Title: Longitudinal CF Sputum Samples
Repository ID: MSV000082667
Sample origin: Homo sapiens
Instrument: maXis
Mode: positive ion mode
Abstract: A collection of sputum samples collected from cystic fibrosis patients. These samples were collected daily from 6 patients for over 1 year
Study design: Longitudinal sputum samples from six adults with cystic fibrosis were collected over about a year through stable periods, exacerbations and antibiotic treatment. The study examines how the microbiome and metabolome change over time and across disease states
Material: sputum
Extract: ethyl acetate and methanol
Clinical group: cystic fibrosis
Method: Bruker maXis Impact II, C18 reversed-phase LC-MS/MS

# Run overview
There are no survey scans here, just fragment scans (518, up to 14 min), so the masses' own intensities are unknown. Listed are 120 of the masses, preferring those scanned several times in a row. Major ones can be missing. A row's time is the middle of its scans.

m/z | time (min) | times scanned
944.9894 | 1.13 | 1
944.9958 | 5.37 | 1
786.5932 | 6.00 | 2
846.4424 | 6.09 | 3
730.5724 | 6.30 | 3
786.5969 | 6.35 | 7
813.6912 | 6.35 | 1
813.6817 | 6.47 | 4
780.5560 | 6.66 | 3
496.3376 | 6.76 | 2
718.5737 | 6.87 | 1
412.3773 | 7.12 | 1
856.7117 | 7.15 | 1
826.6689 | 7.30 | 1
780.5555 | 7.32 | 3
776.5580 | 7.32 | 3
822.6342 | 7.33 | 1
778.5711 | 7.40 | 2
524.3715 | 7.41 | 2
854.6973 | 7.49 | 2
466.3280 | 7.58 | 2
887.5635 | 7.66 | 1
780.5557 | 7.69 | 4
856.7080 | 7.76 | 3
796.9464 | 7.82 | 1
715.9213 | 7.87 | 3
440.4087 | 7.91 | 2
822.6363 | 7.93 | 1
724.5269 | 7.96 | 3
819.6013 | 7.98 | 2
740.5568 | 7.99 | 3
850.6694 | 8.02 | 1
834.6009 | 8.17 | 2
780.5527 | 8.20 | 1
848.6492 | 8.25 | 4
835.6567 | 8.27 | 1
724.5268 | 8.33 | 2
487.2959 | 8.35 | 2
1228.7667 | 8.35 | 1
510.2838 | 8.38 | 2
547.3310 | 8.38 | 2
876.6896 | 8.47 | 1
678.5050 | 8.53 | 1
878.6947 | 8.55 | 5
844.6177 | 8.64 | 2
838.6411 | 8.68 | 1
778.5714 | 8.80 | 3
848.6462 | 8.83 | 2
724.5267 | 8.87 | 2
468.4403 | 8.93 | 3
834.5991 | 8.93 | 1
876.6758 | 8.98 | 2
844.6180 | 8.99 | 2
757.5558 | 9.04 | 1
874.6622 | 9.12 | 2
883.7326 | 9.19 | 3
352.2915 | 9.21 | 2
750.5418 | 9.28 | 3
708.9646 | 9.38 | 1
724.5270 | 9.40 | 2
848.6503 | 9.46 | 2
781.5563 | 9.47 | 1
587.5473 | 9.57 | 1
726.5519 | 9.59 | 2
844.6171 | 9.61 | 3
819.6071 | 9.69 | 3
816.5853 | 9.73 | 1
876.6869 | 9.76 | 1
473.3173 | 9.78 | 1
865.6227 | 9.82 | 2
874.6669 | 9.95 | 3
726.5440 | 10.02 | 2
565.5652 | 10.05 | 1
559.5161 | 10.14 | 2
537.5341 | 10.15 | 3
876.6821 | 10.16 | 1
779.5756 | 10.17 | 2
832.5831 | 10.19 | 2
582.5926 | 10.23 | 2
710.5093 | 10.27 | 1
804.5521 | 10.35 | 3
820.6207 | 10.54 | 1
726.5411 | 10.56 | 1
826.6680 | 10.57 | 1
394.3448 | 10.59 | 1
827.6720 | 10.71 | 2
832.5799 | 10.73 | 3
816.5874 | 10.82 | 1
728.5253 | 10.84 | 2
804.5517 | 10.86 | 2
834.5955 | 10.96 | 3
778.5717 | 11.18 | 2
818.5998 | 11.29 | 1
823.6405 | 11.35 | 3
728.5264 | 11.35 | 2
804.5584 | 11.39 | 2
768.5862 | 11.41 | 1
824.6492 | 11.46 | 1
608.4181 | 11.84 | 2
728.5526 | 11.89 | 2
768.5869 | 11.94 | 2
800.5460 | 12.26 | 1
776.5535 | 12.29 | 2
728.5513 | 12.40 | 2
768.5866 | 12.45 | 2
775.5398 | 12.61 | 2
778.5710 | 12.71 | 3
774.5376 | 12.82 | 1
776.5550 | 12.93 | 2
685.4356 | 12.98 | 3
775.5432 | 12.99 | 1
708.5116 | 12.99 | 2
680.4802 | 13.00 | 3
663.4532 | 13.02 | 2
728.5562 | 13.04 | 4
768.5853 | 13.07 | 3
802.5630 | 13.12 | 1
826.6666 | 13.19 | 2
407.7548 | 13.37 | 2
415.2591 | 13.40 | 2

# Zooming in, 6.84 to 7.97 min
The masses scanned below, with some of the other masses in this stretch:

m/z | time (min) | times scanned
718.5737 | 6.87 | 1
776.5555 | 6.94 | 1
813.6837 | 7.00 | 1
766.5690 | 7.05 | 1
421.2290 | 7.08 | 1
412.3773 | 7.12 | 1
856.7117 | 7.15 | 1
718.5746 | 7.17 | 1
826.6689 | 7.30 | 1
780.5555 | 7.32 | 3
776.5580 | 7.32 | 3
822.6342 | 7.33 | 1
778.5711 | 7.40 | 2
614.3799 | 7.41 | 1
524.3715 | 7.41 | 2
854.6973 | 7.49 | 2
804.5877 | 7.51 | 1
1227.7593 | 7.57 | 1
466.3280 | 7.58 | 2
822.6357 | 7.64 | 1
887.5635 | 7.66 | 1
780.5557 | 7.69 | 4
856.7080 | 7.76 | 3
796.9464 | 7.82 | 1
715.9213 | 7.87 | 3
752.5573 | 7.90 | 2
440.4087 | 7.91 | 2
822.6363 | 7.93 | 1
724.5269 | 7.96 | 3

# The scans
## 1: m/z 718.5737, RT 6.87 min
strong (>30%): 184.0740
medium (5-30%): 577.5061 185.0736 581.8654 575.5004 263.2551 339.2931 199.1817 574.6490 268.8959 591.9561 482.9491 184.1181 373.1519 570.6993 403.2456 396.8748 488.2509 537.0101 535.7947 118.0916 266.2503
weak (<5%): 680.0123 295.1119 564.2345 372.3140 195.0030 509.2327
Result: Lipid: PC O-32:1 (C40H80NO7P, [M+H]+).
Annotated peaks: 195.0030 C5H8O6P+; 575.5004 C37H67O4+

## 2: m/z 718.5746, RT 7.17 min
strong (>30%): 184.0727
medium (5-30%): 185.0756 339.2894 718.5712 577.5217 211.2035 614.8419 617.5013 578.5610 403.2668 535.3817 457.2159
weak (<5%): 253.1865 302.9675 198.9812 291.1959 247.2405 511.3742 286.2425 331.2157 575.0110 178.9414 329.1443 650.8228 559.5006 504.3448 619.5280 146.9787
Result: Likely the lipid PC O-32:1 (C40H80NO7P, [M+H]+). Estimated probability 0.75.
Annotated peaks: 211.2035 C14H27O+; 247.2405 C18H31+; 291.1959 C18H27O3+; 339.2894 C21H39O3+; 511.3742 C26H56O7P+; 577.5217 C37H69O4+; 617.5013 C39H70O3P+; 718.5712 C40H81NO7P+ precursor

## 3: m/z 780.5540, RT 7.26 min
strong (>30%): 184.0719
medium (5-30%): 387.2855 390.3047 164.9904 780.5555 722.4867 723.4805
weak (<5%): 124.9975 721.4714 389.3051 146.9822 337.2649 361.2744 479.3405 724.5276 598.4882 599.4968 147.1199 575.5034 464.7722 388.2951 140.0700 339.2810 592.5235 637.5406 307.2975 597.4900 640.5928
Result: Likely formula C44H78NO8P ([M+H]+, ion C44H79NO8P+). Estimated probability 0.97. Class: Glycerophospholipids.
Annotated peaks: 387.2855 C25H39O3+; 389.3051 C25H41O3+; 780.5555 C44H79NO8P+ precursor

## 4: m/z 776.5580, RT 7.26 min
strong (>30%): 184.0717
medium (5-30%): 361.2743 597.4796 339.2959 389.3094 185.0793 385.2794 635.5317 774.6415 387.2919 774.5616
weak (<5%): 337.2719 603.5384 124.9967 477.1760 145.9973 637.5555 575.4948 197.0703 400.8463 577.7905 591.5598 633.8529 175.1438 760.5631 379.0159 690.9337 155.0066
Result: Ion formula probably C45H79NO7P+. Estimated probability 0.58. Class: Glycerophospholipids.
Annotated peaks: 185.0793 C9H13O4+; 337.2719 C21H37O3+; 361.2743 C23H37O3+; 603.5384 C39H71O4+; 637.5555 C43H73O3+

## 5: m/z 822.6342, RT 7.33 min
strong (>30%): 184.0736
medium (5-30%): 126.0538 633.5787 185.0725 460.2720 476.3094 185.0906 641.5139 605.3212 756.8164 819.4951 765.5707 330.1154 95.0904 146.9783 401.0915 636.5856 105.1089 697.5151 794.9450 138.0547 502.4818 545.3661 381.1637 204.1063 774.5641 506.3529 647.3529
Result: Ion formula probably C48H89NO7P+. Estimated probability 0.65.
Annotated peaks: 126.0538 C6H8NO2+; 138.0547 C7H8NO2+; 476.3094 C24H47NO6P+; 502.4818 C30H64NO4+; 633.5787 C41H77O4+; 697.5151 C40H74O7P+; 765.5707 C45H82O7P+ loss of C3H7N

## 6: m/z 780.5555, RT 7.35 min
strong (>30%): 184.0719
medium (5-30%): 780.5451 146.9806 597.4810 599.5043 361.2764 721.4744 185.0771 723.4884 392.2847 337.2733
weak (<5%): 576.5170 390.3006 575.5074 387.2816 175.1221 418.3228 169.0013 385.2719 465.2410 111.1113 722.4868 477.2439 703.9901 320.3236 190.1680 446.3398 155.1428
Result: Likely the lipid PC 36:5 (C44H78NO8P, [M+H]+). Estimated probability 0.82.
Annotated peaks: 337.2733 C21H37O3+; 390.3006 C24H40NO3+; 599.5043 C39H67O4+; 721.4744 C41H70O8P+ loss of C3H9N; 723.4884 C41H72O8P+ loss of C3H7N; 780.5451 C44H79NO8P+ precursor

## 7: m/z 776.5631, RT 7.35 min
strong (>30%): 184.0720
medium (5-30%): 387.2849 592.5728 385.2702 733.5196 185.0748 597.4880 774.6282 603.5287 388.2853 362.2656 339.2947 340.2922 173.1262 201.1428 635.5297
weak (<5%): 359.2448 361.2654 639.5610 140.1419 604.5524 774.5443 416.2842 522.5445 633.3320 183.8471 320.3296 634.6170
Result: Ion formula probably C45H79NO7P+. A better scan would help confirm this. Estimated probability 0.75.
Annotated peaks: 140.1419 C9H18N+; 320.3296 C22H42N+; 387.2849 C25H39O3+; 388.2853 C24H38NO3+; 733.5196 C43H74O7P+ loss of C2H5N

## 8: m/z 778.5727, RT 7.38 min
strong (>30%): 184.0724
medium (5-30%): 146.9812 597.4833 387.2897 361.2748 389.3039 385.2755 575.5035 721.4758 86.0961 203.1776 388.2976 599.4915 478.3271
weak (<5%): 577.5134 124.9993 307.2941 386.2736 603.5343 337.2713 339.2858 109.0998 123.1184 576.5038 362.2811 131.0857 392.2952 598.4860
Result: Ion formula probably C45H81NO7P+.
Annotated peaks: 86.0961 C5H12N+; 124.9993 C2H6O4P+; 203.1776 C15H23+; 361.2748 C23H37O3+; 387.2897 C25H39O3+; 389.3039 C25H41O3+; 478.3271 C24H49NO6P+; 575.5035 C37H67O4+

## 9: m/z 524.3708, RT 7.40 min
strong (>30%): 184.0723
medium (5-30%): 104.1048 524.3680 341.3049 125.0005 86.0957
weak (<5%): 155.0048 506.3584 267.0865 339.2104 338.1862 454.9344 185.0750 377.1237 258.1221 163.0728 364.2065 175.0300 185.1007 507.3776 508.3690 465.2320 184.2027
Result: The ion is C26H55NO7P+. Estimated probability 1.00. Class: Glycerophospholipids.
Annotated peaks: 86.0957 C5H12N+; 125.0005 C2H6O4P+; 341.3049 C21H41O3+; 524.3680 C26H55NO7P+ precursor

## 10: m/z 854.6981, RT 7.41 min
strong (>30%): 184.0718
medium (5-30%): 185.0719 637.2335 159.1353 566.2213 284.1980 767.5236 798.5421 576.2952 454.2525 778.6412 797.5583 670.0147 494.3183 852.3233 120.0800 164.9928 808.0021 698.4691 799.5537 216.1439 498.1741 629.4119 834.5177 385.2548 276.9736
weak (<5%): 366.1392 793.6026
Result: ether phosphatidylcholine; PC O-42:3; C50H96NO7P; [M+H]+.
Annotated peaks: 120.0800 C8H10N+; 164.9928 C4H6O5P+; 494.3183 C24H49NO7P+; 778.6412 C47H89NO5P+ loss of C3H8O2

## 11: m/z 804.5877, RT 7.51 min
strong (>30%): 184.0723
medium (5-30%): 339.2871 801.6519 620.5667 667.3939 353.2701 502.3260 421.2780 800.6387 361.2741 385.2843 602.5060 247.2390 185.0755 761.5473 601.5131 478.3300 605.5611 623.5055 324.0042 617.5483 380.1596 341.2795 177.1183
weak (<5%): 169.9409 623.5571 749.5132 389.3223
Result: Formula only (level 4): ion C47H83NO7P+; adduct uncertain.
Annotated peaks: 339.2871 C21H39O3+; 361.2741 C23H37O3+; 380.1596 C19H27NO5P+; 385.2843 C22H42O3P+; 478.3300 C24H49NO6P+; 502.3260 C26H49NO6P+; 617.5483 C40H73O4+; 623.5055 C41H67O4+; 761.5473 C45H78O7P+ loss of C2H5N

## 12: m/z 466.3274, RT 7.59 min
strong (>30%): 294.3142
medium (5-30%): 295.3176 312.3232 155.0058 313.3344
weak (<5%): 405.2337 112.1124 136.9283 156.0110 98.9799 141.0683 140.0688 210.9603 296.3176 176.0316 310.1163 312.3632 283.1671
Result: Likely formula C23H48NO6P ([M+H]+, ion C23H49NO6P+). Estimated probability 0.96. Class: Glycerophospholipids.
Annotated peaks: 112.1124 C7H14N+; 294.3142 C20H40N+; 312.3232 C20H42NO+
Possible structures for C23H48NO6P [M+H]+ (probability): CCCCCCCCC=CCCCCCCCCNCCOP(=O)(O)OCC(O)CO (in silico) (0.09); none of these (0.91)

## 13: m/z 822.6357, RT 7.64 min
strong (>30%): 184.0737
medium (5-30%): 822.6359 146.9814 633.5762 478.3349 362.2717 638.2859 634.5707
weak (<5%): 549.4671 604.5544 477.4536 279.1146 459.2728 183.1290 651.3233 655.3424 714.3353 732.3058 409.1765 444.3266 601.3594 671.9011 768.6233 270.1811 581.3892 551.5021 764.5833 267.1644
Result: Likely the lipid PC O-40:5 (C48H88NO7P, [M+H]+). Estimated probability 0.75.

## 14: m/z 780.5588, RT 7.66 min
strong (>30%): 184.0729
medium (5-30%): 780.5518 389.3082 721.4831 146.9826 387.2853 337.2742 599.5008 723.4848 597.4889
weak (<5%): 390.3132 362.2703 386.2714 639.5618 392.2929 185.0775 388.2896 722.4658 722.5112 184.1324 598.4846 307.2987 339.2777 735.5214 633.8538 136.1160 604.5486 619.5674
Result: Likely the lipid PC 36:5 (C44H78NO8P, [M+H]+). A better scan would help confirm this. Estimated probability 0.71.
Annotated peaks: 146.9826 C4H4O4P+; 337.2742 C21H37O3+; 362.2703 C22H36NO3+; 387.2853 C25H39O3+; 599.5008 C39H67O4+; 721.4831 C41H70O8P+ loss of C3H9N; 780.5518 C44H79NO8P+ precursor

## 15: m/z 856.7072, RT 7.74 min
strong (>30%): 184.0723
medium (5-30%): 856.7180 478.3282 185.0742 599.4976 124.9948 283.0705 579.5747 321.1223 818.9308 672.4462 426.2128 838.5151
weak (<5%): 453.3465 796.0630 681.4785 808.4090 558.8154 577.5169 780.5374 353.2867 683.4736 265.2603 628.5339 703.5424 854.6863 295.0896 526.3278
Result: A weak lead: PC O-42:2, C50H98NO7P, [M+H]+. A better scan would help confirm this. Estimated probability 0.69.
Annotated peaks: 283.0705 C13H16O5P+; 321.1223 C17H22O4P+; 478.3282 C24H49NO6P+; 577.5169 C37H69O4+; 579.5747 C38H75O3+; 856.7180 C50H99NO7P+ precursor

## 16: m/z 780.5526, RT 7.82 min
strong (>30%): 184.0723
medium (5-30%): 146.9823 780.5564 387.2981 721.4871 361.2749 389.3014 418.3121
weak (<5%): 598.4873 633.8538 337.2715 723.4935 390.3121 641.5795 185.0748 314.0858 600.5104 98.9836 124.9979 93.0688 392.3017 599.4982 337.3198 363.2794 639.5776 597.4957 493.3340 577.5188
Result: Likely formula C44H78NO8P ([M+H]+, ion C44H79NO8P+). Estimated probability 0.98. Class: Glycerophospholipids.
Annotated peaks: 337.2715 C21H37O3+; 361.2749 C23H37O3+; 389.3014 C25H41O3+; 780.5564 C44H79NO8P+ precursor

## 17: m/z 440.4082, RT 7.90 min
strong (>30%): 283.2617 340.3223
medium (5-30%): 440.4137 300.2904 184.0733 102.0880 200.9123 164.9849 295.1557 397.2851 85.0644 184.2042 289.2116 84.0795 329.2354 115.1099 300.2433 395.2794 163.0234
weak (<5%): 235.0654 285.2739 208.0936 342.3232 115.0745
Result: Ion formula probably C27H54NO3+. A better scan would help confirm this. Estimated probability 0.70.
Annotated peaks: 84.0795 C5H10N+; 85.0644 C5H9O+; 115.0745 C6H11O2+; 184.2042 C12H26N+; 283.2617 C18H35O2+; 300.2904 C18H38NO2+; 340.3223 C21H42NO2+; 440.4137 C27H54NO3+ precursor

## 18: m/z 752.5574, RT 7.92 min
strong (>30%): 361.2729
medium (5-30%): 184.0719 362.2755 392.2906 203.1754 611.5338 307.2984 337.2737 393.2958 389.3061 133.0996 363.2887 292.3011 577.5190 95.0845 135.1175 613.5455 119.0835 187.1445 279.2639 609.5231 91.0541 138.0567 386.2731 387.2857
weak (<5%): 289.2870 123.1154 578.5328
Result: The ion is C43H79NO7P+. Estimated probability 0.99. Class: Glycerophospholipids.
Annotated peaks: 91.0541 C7H7+; 95.0845 C7H11+; 123.1154 C9H15+; 133.0996 C10H13+; 135.1175 C10H15+; 289.2870 C21H37+; 292.3011 C20H38N+; 307.2984 C21H39O+; 337.2737 C21H37O3+; 361.2729 C23H37O3+; 363.2887 C23H39O3+; 387.2857 C25H39O3+; 389.3061 C25H41O3+; 577.5190 C37H69O4+; 578.5328 C40H68NO+

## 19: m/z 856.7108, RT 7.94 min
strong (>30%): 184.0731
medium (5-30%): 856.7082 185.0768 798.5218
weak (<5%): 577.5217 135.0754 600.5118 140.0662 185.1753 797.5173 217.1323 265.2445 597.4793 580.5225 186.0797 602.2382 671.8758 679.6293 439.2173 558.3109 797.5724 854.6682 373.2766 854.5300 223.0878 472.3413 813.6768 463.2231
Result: Lipid: PC O-42:2 (C50H98NO7P, [M+H]+).
Annotated peaks: 577.5217 C37H69O4+; 856.7082 C50H99NO7P+ precursor

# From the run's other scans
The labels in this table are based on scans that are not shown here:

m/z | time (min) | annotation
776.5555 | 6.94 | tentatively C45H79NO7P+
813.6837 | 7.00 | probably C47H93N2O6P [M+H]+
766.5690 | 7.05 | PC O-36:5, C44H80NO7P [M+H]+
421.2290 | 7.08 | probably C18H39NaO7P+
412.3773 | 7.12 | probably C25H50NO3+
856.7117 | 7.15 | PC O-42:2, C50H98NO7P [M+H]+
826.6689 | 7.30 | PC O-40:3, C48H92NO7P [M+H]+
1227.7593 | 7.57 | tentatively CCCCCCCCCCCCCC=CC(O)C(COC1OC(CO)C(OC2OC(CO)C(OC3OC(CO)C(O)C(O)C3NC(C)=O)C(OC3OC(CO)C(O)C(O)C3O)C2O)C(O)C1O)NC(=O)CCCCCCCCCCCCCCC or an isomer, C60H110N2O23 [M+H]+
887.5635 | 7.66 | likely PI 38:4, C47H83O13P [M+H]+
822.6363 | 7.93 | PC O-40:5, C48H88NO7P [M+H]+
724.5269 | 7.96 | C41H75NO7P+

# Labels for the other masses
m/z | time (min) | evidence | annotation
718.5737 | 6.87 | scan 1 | PC O-32:1, C40H80NO7P [M+H]+
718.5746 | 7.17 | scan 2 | likely PC O-32:1, C40H80NO7P [M+H]+
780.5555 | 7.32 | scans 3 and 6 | likely PC 36:5, C44H78NO8P [M+H]+
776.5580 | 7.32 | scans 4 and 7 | tentatively C45H79NO7P+
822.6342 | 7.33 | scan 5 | tentatively C48H89NO7P+
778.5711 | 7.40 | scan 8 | tentatively C45H81NO7P+
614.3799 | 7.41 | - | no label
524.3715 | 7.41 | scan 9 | C26H55NO7P+
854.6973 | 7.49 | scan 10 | PC O-42:3, C50H96NO7P [M+H]+
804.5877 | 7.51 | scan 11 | C47H83NO7P+
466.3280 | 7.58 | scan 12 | probably C23H48NO6P [M+H]+
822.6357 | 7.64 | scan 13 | likely PC O-40:5, C48H88NO7P [M+H]+
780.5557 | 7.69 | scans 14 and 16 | likely PC 36:5, C44H78NO8P [M+H]+
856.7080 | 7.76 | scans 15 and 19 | PC O-42:2, C50H98NO7P [M+H]+
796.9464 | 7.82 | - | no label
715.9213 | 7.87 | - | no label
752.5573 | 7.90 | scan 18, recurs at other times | C43H79NO7P+ (perhaps background, or a peak's tail)
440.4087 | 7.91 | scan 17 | tentatively C27H54NO3+